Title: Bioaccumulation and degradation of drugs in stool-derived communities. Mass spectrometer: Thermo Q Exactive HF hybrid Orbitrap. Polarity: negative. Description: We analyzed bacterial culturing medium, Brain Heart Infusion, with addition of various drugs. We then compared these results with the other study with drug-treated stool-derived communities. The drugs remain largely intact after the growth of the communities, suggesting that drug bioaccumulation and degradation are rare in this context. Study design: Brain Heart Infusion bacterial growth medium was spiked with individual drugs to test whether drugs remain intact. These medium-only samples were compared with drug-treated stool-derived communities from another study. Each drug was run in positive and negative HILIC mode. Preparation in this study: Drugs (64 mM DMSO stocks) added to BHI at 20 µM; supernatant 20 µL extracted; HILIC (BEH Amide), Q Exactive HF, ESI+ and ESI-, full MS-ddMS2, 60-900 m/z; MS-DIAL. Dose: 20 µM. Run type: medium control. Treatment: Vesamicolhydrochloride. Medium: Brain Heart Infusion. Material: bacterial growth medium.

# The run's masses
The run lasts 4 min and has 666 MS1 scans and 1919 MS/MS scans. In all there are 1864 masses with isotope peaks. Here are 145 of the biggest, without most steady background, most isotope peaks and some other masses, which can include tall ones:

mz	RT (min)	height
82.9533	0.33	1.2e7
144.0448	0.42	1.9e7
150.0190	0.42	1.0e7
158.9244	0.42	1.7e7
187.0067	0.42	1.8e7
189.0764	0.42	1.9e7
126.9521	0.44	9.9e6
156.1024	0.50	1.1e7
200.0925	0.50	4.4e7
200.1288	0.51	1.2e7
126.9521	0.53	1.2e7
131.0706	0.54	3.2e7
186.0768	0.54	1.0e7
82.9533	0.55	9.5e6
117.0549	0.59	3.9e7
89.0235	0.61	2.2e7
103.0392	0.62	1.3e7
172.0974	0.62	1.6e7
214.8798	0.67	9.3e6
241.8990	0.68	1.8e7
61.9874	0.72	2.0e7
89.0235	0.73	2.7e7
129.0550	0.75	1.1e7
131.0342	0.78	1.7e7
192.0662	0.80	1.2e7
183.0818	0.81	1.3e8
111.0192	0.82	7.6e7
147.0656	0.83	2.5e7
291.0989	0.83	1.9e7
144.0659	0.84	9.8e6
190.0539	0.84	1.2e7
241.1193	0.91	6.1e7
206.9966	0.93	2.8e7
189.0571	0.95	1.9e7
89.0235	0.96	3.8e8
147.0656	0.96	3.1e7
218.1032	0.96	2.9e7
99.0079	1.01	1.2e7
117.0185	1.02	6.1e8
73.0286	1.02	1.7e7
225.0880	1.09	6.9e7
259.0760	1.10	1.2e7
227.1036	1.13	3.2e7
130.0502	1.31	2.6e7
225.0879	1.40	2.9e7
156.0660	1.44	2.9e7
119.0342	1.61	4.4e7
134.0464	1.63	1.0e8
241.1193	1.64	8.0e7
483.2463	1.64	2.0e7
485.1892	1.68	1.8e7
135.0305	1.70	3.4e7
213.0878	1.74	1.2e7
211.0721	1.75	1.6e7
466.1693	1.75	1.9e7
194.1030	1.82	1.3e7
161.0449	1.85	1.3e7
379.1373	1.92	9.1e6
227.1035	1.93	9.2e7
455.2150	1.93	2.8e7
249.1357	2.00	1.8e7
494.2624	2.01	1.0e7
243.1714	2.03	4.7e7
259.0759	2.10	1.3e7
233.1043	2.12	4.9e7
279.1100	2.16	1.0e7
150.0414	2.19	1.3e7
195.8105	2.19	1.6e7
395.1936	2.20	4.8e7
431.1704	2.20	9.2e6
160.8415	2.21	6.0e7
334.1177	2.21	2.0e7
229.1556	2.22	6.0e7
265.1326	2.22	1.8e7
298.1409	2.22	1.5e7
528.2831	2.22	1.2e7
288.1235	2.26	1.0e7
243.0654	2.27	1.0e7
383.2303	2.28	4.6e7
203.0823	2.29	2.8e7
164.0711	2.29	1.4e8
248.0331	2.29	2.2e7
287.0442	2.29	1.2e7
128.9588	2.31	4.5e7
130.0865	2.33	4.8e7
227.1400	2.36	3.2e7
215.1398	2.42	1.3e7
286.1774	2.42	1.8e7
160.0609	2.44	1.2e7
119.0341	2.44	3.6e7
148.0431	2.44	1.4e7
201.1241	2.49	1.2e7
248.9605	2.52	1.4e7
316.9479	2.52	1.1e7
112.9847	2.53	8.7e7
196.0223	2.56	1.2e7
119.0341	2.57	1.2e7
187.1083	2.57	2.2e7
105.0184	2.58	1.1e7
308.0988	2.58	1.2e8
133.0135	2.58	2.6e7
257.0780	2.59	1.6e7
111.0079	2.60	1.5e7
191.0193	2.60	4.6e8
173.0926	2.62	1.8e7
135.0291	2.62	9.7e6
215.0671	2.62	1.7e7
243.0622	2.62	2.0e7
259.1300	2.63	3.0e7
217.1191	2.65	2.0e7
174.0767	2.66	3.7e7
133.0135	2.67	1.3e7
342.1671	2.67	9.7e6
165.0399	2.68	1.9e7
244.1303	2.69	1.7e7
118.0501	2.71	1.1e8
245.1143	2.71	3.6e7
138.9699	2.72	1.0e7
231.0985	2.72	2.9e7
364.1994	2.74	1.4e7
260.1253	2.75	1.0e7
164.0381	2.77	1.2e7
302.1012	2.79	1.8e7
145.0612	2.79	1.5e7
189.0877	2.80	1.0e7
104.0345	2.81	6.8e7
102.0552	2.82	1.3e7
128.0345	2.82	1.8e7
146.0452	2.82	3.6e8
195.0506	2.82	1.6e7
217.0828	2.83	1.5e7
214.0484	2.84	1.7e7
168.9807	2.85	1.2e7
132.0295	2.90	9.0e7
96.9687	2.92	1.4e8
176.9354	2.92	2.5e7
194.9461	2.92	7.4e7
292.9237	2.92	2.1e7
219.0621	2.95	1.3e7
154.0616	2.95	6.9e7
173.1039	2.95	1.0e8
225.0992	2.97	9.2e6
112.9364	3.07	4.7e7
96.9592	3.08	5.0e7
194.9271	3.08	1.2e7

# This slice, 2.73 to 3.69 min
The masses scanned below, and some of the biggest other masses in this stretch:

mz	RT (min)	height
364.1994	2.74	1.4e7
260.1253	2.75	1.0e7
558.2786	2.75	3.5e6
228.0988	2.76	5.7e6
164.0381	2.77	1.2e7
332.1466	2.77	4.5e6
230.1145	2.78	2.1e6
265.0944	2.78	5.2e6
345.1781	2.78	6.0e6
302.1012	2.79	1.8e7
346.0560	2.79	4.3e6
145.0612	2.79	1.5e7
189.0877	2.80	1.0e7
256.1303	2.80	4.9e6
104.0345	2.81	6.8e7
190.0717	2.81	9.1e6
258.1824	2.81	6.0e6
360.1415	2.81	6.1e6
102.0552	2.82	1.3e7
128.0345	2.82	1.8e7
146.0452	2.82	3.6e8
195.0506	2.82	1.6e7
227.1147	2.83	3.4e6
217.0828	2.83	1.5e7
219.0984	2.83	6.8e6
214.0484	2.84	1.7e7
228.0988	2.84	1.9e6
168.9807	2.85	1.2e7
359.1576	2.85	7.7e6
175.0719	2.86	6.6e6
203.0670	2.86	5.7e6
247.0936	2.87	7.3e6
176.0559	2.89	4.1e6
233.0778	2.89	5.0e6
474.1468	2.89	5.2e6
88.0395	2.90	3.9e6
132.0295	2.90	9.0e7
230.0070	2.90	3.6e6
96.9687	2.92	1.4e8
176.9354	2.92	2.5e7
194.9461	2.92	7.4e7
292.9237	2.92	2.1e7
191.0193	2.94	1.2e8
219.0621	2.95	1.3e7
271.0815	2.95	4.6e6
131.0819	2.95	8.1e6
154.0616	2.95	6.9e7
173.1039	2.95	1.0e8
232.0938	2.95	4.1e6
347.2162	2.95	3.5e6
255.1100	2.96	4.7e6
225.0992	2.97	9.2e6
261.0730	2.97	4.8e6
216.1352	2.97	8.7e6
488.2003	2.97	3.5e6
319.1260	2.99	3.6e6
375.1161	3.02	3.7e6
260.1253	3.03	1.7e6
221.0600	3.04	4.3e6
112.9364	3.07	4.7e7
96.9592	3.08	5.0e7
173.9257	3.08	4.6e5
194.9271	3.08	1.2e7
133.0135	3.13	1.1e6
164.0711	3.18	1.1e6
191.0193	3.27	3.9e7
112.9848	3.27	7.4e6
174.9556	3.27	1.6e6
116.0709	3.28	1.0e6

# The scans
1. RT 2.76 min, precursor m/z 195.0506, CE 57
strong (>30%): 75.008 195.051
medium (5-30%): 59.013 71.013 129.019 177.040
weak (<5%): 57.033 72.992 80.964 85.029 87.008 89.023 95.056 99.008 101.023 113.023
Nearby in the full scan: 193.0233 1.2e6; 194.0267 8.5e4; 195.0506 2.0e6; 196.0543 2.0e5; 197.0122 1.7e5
[M-H]- of C6H12O7. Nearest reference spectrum Gluconic acid, O=C(O)C(O)C(O)C(O)C(O)CO; the fit is partial, so an isomer is as likely.
Peaks:
195.051 precursor
177.040 C6H9O6-
129.019 C5H5O4-
99.008 C4H3O3-
89.023 C3H5O3-
87.008 C3H3O3-
85.029 C4H5O2-
75.008 C2H3O3-
72.992 C2HO3-
71.013 C3H3O2-
59.013 C2H3O2-
57.033 C3H5O-

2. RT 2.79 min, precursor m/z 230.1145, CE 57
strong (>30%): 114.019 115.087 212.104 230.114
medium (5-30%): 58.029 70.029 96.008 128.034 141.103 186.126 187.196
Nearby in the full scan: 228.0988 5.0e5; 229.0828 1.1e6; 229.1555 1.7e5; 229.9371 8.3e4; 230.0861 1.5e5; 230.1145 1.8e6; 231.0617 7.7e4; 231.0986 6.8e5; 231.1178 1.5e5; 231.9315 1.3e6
The ion is C9H16N3O4-. Likely class: Carboxylic acids and derivatives.
Peaks:
230.114 precursor
212.104 C9H14N3O3-
141.103 C7H13N2O-
128.034 C5H6NO3-
115.087 C5H11N2O-
114.019 C4H4NO3-
96.008 C4H2NO2-
70.029 C3H4NO-
58.029 C2H4NO-

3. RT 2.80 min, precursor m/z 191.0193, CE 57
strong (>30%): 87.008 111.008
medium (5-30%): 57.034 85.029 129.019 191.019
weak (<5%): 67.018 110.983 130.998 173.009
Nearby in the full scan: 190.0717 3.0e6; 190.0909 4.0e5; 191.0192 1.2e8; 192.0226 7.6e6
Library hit: Citric acid; C6H8O7; [M-H]-; O=C(O)CC(O)(CC(=O)O)C(=O)O. No standard was run, so an isomer is possible. Belongs to Carboxylic acids and derivatives.
Peaks:
191.019 precursor
173.009 C6H5O6-
130.998 C4H3O5- from *C(O)(CC(=O)O)C(=O)O
129.019 C5H5O4-
111.008 C5H3O3-
87.008 C3H3O3-
85.029 C4H5O2-
67.018 C4H3O-
57.034 C3H5O-

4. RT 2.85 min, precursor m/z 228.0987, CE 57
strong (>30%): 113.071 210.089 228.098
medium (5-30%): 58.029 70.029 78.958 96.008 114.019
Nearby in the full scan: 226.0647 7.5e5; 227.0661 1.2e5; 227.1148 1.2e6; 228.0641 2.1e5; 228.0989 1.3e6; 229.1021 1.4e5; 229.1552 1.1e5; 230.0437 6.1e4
The ion is C9H14N3O4-.
Peaks:
228.098 precursor
210.089 C9H12N3O3-
114.019 C4H4NO3-
113.071 C5H9N2O-
96.008 C4H2NO2-
70.029 C3H4NO-
58.029 C2H4NO-

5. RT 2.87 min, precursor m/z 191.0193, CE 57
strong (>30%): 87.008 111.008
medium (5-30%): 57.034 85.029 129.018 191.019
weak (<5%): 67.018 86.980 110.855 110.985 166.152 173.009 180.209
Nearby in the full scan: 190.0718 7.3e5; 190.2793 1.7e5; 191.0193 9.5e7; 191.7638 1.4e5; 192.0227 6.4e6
Level 2: Citric acid | C6H8O7 | [M-H]- | O=C(O)CC(O)(CC(=O)O)C(=O)O.
Peaks:
191.019 precursor
173.009 C6H5O6-
129.018 C5H5O4-
111.008 C5H3O3-
87.008 C3H3O3-
85.029 C4H5O2-
57.034 C3H5O-

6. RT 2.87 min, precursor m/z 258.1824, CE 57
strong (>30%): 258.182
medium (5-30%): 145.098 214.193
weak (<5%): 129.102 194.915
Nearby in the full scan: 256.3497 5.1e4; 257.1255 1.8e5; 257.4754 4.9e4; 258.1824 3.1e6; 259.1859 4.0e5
Ion C12H24N3O3-, likely [M-H]- of C12H25N3O3; structure open. Likely class: Carboxylic acids and derivatives.
Peaks:
258.182 precursor
214.193 C11H24N3O-
145.098 C6H13N2O2-
129.102 C6H13N2O-
Possible structures for C12H25N3O3 [M-H]- (probability):
isoleucyl-lysine, CCC(C)C(N)C(=O)NC(CCCCN)C(=O)O 0.19
leucyllysine, CC(C)CC(N)C(=O)NC(CCCCN)C(=O)O 0.12
2-amino-6-(6-aminohexanoylamino)hexanoic acid, NCCCCCC(=O)NCCCCC(N)C(=O)O 0.04
not listed 0.65

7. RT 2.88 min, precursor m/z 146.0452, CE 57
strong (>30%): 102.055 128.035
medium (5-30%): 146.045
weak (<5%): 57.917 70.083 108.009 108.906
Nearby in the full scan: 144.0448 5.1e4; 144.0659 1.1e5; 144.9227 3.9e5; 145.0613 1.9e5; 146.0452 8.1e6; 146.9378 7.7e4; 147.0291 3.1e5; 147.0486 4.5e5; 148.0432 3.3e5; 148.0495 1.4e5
The ion is C5H8NO4-. May be an in-source fragment.
Peaks:
146.045 precursor
128.035 C5H6NO3-
102.055 C4H8NO2-

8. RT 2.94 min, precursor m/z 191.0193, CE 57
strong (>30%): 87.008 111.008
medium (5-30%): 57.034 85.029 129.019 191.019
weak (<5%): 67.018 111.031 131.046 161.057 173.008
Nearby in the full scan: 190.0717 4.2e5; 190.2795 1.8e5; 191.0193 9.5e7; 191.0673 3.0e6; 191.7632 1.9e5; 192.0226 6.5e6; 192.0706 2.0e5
Level 2: Citric acid | C6H8O7 | [M-H]- | OC(=O)CC(O)(CC(=O)O)C(=O)O. Compound class: Organic acids and derivatives > Carboxylic acids and derivatives.
Peaks:
191.019 precursor
173.008 C6H5O6-
129.019 C5H5O4-
111.008 C5H3O3-
87.008 C3H3O3-
85.029 C4H5O2-
57.034 C3H5O-

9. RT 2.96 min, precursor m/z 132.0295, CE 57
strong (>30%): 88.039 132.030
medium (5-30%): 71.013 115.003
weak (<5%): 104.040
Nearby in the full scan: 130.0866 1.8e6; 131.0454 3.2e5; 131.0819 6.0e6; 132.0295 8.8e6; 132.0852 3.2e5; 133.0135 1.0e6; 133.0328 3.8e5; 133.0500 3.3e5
The ion is C4H6NO4-. May be an in-source fragment.
Peaks:
132.030 precursor
115.003 C4H3O4-
88.039 C3H6NO2-
71.013 C3H3O2-

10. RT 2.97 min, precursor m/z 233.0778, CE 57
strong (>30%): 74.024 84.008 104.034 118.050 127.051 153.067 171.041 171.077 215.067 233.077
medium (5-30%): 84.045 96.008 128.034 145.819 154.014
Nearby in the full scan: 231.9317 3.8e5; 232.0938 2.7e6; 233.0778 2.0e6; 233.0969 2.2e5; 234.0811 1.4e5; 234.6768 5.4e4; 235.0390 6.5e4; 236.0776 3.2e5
Ion C8H13N2O6-, likely [M-H]- of C8H14N2O6; structure open.
Peaks:
233.077 precursor
215.067 C8H11N2O5-
171.077 C7H11N2O3-
171.041 C6H7N2O4-
154.014 C6H4NO4-
153.067 C7H9N2O2-
128.034 C5H6NO3-
127.051 C5H7N2O2-
118.050 C4H8NO3-
104.034 C3H6NO3-
96.008 C4H2NO2-
84.045 C4H6NO-
84.008 C3H2NO2-
74.024 C2H4NO2-
Possible structures for C8H14N2O6 [M-H]- (probability):
aspartylthreonine, CC(O)C(NC(=O)C(N)CC(=O)O)C(=O)O 0.35
H-glu-ser-oh, NC(CCC(=O)O)C(=O)NC(CO)C(=O)O 0.04
beta-aspartyl-threonine, CC(O)C(NC(=O)CC(N)C(=O)O)C(=O)O 0.03
not listed 0.58

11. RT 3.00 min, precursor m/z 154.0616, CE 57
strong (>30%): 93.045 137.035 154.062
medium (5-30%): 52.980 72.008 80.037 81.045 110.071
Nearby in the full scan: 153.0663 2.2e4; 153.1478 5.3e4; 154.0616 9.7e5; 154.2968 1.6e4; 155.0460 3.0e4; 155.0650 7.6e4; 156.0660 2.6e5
Putatively histidine (C6H9N3O2, [M-H]-): NC(Cc1cnc[nH]1)C(=O)O. Class: Organic acids and derivatives > Carboxylic acids and derivatives.
Peaks:
154.062 precursor
137.035 C6H5N2O2-
110.071 C5H8N3-
93.045 C5H5N2-
81.045 C4H5N2- from *Cc1cnc[nH]1

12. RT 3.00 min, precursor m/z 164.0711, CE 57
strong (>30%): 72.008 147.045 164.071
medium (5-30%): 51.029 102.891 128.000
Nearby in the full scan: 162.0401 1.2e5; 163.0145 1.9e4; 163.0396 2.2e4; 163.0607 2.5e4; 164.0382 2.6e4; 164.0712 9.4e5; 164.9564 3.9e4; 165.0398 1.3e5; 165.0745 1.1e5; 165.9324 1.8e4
Ion C9H10NO2-, likely [M-H]- of C9H11NO2; structure open.
Peaks:
164.071 precursor
147.045 C9H7O2-
72.008 C2H2NO2-
Possible structures for C9H11NO2 [M-H]- (probability):
Phenylalanine, NC(Cc1ccccc1)C(=O)O 0.10
not listed 0.90

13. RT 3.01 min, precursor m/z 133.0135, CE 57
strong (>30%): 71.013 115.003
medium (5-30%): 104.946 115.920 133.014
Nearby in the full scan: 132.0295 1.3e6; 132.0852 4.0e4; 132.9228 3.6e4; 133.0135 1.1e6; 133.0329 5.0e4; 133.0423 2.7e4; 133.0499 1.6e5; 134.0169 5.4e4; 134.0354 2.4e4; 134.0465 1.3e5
The ion is C4H5O5-.
Peaks:
133.014 precursor
115.003 C4H3O4-
71.013 C3H3O2-

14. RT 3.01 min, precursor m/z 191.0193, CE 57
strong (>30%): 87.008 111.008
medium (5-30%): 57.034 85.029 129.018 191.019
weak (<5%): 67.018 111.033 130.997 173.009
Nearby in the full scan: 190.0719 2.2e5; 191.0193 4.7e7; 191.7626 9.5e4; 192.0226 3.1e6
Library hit: Citric acid; C6H8O7; [M-H]-; O=C(O)CC(O)(CC(=O)O)C(=O)O. Class: Organic acids and derivatives / Carboxylic acids and derivatives.
Peaks:
191.019 precursor
173.009 C6H5O6-
130.997 C4H3O5- from *C(O)(CC(=O)O)C(=O)O
129.018 C5H5O4-
111.008 C5H3O3-
87.008 C3H3O3-
85.029 C4H5O2-
67.018 C4H3O-
57.034 C3H5O-

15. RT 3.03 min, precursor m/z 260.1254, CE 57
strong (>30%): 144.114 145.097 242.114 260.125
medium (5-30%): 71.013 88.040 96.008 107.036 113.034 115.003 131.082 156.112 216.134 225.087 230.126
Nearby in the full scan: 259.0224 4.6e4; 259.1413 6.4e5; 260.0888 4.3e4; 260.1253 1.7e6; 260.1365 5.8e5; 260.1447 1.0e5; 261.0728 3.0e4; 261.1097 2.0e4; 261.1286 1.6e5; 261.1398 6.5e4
Ion C10H18N3O5-, likely [M-H]- of C10H19N3O5; structure open. Likely class: Carboxylic acids and derivatives.
Peaks:
260.125 precursor
242.114 C10H16N3O4-
225.087 C10H13N2O4-
216.134 C9H18N3O3-
156.112 C7H14N3O-
145.097 C6H13N2O2-
144.114 C6H14N3O-
131.082 C5H11N2O2-
115.003 C4H3O4-
113.034 C4H5N2O2-
107.036 C3H7O4-
96.008 C4H2NO2-
88.040 C3H6NO2-
71.013 C3H3O2-

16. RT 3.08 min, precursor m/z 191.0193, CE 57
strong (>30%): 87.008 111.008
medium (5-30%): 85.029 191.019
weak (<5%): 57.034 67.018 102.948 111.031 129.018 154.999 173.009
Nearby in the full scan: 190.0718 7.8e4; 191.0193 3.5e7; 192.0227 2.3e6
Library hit: Citric acid; C6H8O7; [M-H]-; O=C(O)CC(O)(CC(=O)O)C(=O)O. No standard was run, so an isomer is possible. Belongs to Organic acids and derivatives / Carboxylic acids and derivatives.
Peaks:
191.019 precursor
173.009 C6H5O6-
129.018 C5H5O4-
111.008 C5H3O3-
87.008 C3H3O3-
85.029 C4H5O2-
57.034 C3H5O-

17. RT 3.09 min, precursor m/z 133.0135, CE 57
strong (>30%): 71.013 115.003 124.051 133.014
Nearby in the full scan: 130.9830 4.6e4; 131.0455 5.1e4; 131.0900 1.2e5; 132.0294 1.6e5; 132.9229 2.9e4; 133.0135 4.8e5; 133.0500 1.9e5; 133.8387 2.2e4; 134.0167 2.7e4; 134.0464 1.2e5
The ion is C4H5O5-.
Peaks:
133.014 precursor
115.003 C4H3O4-
71.013 C3H3O2-

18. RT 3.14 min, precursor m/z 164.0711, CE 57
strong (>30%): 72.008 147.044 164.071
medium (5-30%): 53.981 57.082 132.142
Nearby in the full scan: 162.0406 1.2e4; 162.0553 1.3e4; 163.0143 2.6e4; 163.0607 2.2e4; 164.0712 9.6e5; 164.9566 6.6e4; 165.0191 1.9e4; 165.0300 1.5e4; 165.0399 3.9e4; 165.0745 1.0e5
Ion C9H10NO2-, likely [M-H]- of C9H11NO2; structure open.
Peaks:
164.071 precursor
147.044 C9H7O2-
72.008 C2H2NO2-
Possible structures for C9H11NO2 [M-H]- (probability):
Phenylalanine, NC(Cc1ccccc1)C(=O)O 0.38
not listed 0.62

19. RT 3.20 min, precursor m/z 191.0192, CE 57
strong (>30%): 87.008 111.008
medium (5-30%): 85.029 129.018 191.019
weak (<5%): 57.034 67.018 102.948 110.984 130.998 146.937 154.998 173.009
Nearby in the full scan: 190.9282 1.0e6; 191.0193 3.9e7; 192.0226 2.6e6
Putatively Citric acid (C6H8O7, [M-H]-): O=C(O)CC(O)(CC(=O)O)C(=O)O. Compound class: Carboxylic acids and derivatives.
Peaks:
191.019 precursor
173.009 C6H5O6-
130.998 C4H3O5- from *C(O)(CC(=O)O)C(=O)O
129.018 C5H5O4-
111.008 C5H3O3-
87.008 C3H3O3-
85.029 C4H5O2-
57.034 C3H5O-

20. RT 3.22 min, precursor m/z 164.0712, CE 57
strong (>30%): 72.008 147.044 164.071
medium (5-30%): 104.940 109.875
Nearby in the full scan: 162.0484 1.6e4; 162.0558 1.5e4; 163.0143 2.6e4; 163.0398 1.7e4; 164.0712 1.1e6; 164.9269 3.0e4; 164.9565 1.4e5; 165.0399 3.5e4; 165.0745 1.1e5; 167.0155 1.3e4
Ion C9H10NO2-, likely [M-H]- of C9H11NO2; structure open.
Peaks:
164.071 precursor
147.044 C9H7O2-
72.008 C2H2NO2-
Possible structures for C9H11NO2 [M-H]- (probability):
Phenylalanine, NC(Cc1ccccc1)C(=O)O 0.36
not listed 0.64

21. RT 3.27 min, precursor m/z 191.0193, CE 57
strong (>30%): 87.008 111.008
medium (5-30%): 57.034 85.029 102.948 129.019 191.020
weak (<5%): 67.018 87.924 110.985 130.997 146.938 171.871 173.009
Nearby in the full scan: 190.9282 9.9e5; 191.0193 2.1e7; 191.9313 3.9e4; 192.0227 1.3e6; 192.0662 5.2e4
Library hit: Citric acid; C6H8O7; [M-H]-; O=C(O)CC(O)(CC(=O)O)C(=O)O. A positional isomer or stereoisomer could give the same spectrum. Compound class: Carboxylic acids and derivatives.
Peaks:
191.020 precursor
173.009 C6H5O6-
129.019 C5H5O4-
111.008 C5H3O3-
87.008 C3H3O3-
85.029 C4H5O2-
57.034 C3H5O-

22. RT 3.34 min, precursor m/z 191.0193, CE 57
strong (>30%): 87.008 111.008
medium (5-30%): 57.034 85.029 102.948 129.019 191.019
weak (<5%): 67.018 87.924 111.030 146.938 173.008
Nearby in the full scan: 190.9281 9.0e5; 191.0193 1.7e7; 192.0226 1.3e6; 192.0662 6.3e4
[M-H]- of Citric acid (C6H8O7); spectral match. O=C(O)CC(O)(CC(=O)O)C(=O)O.
Peaks:
191.019 precursor
173.008 C6H5O6-
129.019 C5H5O4-
111.008 C5H3O3-
87.008 C3H3O3-
85.029 C4H5O2-
57.034 C3H5O-

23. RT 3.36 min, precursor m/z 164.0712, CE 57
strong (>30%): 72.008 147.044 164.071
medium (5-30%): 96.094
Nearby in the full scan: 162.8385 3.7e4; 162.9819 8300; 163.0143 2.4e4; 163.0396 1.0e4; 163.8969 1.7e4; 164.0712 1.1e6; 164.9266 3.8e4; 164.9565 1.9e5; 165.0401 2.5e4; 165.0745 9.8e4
Ion C9H10NO2-, likely [M-H]- of C9H11NO2; structure open.
Peaks:
164.071 precursor
147.044 C9H7O2-
72.008 C2H2NO2-
Possible structures for C9H11NO2 [M-H]- (probability):
Phenylalanine, NC(Cc1ccccc1)C(=O)O 0.36
not listed 0.64

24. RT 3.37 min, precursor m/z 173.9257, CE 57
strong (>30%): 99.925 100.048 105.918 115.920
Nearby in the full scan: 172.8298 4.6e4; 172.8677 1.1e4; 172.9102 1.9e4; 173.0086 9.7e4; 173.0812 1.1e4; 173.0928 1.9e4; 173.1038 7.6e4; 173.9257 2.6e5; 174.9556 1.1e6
Likely inorganic or metal-containing ion.

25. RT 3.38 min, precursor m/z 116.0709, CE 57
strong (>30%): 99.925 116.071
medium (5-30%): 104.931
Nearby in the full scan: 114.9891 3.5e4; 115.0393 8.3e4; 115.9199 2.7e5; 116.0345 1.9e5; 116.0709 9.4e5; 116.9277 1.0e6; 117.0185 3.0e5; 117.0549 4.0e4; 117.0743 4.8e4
The ion is C5H10NO2-. A better scan would help confirm this.

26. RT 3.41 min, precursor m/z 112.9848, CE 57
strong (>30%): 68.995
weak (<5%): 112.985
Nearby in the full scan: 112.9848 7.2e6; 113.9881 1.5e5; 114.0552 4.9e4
Likely Trifluoroacetic acid, O=C(O)C(F)(F)F (C2HF3O2, [M-H]-). Likely class: Carboxylic acids and derivatives. A better scan would help confirm this.
Peaks:
112.985 precursor
68.995 CF3-
Possible structures for C2HF3O2 [M-H]- (probability):
Trifluoroacetic acid, O=C(O)C(F)(F)F 0.77
not listed 0.23

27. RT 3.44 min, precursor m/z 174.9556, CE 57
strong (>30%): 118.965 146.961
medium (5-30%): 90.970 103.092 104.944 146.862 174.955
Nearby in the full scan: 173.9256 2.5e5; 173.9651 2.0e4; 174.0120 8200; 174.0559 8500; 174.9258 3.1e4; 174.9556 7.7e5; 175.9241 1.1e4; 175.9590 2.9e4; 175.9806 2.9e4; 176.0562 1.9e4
Likely calcium adduct ion: CaC3H3O6-.

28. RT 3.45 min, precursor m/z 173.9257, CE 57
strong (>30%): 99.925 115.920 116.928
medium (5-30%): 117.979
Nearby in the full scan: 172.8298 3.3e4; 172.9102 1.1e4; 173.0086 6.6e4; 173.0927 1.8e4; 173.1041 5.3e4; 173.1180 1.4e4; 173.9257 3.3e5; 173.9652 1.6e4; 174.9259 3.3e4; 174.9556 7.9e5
Likely metal adduct ion.

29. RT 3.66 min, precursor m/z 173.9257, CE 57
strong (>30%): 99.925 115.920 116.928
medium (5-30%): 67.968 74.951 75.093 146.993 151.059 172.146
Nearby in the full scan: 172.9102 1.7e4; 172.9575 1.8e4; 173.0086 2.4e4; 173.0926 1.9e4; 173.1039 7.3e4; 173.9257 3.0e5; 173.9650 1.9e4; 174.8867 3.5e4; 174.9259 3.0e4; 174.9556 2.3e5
Likely metal adduct ion.

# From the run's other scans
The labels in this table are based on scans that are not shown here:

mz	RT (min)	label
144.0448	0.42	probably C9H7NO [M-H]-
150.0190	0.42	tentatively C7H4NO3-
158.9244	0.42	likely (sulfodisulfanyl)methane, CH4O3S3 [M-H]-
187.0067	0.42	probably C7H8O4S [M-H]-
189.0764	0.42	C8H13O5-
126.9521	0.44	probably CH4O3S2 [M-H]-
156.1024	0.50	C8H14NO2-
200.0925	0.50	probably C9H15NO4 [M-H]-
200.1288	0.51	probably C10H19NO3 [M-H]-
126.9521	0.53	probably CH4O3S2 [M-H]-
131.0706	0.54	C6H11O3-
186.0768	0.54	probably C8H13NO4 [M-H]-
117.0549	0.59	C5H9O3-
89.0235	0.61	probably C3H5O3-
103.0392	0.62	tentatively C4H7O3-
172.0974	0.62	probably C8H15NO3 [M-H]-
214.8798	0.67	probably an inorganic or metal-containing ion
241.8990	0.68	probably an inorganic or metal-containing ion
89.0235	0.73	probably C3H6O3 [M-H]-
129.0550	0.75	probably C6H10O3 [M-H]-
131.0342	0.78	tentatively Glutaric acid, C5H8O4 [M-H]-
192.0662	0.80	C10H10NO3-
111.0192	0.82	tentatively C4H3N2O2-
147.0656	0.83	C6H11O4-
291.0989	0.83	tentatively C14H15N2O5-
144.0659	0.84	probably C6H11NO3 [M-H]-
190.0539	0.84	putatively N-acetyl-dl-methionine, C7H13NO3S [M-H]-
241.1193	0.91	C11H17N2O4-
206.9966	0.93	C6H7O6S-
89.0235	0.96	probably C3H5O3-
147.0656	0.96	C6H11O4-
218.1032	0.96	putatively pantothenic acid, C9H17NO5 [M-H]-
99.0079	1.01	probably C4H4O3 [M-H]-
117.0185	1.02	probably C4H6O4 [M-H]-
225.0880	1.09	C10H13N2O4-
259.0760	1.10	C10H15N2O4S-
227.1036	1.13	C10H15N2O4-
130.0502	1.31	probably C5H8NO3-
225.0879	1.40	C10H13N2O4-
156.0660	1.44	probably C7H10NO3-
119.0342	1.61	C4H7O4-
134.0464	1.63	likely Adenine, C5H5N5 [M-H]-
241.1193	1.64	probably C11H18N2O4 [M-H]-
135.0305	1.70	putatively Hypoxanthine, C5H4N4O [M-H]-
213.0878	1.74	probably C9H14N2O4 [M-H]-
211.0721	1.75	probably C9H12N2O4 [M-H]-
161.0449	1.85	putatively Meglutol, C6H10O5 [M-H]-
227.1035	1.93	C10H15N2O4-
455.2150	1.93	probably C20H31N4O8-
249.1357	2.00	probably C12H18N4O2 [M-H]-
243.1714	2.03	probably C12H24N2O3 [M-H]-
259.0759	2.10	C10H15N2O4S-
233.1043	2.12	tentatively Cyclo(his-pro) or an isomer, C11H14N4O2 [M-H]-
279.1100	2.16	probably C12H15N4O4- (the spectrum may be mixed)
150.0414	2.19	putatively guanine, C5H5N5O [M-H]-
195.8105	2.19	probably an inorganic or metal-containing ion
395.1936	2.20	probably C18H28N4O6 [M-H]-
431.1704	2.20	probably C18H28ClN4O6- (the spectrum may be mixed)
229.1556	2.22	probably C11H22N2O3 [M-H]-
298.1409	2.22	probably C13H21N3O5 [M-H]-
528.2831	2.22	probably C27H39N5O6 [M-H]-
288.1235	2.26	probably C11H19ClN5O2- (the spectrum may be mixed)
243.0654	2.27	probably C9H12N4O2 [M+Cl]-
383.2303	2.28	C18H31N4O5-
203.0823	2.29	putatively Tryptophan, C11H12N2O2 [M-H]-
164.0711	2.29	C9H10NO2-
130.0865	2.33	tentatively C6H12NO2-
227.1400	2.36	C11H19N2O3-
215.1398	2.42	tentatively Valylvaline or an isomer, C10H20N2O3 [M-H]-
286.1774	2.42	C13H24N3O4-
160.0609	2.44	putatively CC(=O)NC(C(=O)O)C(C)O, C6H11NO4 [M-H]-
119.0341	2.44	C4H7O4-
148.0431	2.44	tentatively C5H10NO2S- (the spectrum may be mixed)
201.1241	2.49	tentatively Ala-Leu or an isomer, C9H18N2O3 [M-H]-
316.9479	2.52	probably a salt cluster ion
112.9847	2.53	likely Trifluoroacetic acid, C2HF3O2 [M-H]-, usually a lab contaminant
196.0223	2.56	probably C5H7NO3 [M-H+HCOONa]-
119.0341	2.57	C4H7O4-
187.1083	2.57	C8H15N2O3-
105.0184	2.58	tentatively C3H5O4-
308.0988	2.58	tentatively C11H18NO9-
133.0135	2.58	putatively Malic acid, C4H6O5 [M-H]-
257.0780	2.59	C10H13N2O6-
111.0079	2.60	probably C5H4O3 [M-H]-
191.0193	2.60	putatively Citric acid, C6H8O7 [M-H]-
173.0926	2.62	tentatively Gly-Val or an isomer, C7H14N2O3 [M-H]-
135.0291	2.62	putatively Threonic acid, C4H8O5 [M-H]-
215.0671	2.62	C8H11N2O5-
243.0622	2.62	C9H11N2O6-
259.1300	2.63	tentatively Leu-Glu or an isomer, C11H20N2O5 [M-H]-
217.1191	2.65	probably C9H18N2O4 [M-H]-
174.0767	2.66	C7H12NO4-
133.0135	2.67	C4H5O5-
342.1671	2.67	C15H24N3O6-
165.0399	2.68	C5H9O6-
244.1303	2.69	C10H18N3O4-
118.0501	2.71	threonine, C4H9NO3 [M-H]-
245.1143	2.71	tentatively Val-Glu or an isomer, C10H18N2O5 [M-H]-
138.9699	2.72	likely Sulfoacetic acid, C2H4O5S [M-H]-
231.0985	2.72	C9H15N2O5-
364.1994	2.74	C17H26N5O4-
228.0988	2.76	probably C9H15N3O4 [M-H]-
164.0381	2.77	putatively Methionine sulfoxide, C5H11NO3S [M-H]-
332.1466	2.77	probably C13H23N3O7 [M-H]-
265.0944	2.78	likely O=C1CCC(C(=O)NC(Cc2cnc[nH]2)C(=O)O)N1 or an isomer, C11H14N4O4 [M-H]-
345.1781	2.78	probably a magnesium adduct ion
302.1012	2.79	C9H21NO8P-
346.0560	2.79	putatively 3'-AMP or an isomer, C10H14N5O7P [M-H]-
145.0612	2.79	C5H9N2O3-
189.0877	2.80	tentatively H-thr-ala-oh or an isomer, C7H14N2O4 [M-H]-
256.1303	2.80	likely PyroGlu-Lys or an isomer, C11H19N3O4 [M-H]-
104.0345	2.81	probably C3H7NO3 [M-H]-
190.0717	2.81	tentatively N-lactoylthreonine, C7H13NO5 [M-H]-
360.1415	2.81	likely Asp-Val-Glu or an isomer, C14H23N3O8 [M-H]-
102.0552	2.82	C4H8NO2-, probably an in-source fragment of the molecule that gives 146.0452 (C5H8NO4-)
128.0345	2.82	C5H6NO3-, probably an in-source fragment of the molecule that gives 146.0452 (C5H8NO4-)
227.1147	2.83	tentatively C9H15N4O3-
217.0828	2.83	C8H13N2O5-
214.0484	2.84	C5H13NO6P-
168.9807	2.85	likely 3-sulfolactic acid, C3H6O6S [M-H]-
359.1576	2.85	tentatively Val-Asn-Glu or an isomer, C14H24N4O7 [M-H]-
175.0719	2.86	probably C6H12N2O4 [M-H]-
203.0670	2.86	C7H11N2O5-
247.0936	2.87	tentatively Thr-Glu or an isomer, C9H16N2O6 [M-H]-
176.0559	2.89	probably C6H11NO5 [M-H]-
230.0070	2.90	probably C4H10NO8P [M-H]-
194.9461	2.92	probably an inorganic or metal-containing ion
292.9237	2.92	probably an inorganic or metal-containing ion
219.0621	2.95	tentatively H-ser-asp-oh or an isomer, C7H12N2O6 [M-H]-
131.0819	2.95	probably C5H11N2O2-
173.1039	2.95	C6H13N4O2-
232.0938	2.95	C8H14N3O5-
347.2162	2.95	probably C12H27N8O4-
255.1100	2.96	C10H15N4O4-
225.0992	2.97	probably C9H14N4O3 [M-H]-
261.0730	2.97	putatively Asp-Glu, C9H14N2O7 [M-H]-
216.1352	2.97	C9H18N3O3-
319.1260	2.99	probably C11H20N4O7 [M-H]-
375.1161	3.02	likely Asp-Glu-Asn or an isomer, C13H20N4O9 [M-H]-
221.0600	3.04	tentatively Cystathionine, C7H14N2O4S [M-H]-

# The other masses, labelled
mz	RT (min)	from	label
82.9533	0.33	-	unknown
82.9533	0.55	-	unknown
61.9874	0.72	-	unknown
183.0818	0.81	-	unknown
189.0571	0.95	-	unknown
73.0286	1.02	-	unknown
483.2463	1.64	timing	probably [2M-H]- of the molecule that gives 241.1193 (C11H18N2O4)
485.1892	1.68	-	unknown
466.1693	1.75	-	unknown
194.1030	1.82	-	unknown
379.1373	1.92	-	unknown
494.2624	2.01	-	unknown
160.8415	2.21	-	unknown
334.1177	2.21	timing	probably [M+Cl]- of the molecule that gives 298.1409 (C13H21N3O5)
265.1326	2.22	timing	probably [M+Cl]- of the molecule that gives 229.1556 (C11H22N2O3)
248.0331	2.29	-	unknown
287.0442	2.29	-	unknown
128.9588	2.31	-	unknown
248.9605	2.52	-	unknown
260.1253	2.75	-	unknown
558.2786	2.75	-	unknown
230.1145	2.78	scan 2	C9H16N3O4-
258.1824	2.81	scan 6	probably C12H25N3O3 [M-H]-
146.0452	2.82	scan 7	C5H8NO4-
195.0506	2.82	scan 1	tentatively Gluconic acid or an isomer, C6H12O7 [M-H]-
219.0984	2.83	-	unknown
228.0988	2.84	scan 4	C9H14N3O4-
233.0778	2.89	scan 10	probably C8H14N2O6 [M-H]-
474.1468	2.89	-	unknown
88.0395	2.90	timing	probably an in-source fragment of the molecule that gives 132.0295 (C4H6NO4-)
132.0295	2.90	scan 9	C4H6NO4-
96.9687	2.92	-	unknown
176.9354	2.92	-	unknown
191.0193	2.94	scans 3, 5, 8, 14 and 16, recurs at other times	putatively Citric acid, C6H8O7 [M-H]- (perhaps background, or a peak's tail)
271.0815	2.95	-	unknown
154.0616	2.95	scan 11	putatively histidine, C6H9N3O2 [M-H]-
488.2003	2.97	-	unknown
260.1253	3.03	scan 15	probably C10H19N3O5 [M-H]-
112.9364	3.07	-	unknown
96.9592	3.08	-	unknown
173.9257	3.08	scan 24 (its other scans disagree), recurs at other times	probably an inorganic or metal-containing ion (perhaps background, or a peak's tail)
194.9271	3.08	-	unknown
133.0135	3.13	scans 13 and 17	C4H5O5-
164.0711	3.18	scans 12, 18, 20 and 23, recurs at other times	probably C9H11NO2 [M-H]- (perhaps background, or a peak's tail)
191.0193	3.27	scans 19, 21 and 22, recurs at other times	putatively Citric acid, C6H8O7 [M-H]- (perhaps background, or a peak's tail)
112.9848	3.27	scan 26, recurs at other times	likely Trifluoroacetic acid, C2HF3O2 [M-H]-, usually a lab contaminant (perhaps background, or a peak's tail)
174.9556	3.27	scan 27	probably a calcium adduct ion
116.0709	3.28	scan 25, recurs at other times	probably C5H10NO2- (perhaps background, or a peak's tail)

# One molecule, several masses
- At 1.64 min, 2 masses probably come from one molecule, C11H18N2O4: 241.1193 [M-H]- and 483.2463 [2M-H]-.
- At 2.22 min, 2 masses probably come from one molecule, C11H22N2O3: 229.1556 [M-H]- and 265.1326 [M+Cl]-.
- At 2.22 min, 2 masses probably come from one molecule, C13H21N3O5: 298.1409 [M-H]- and 334.1177 [M+Cl]-.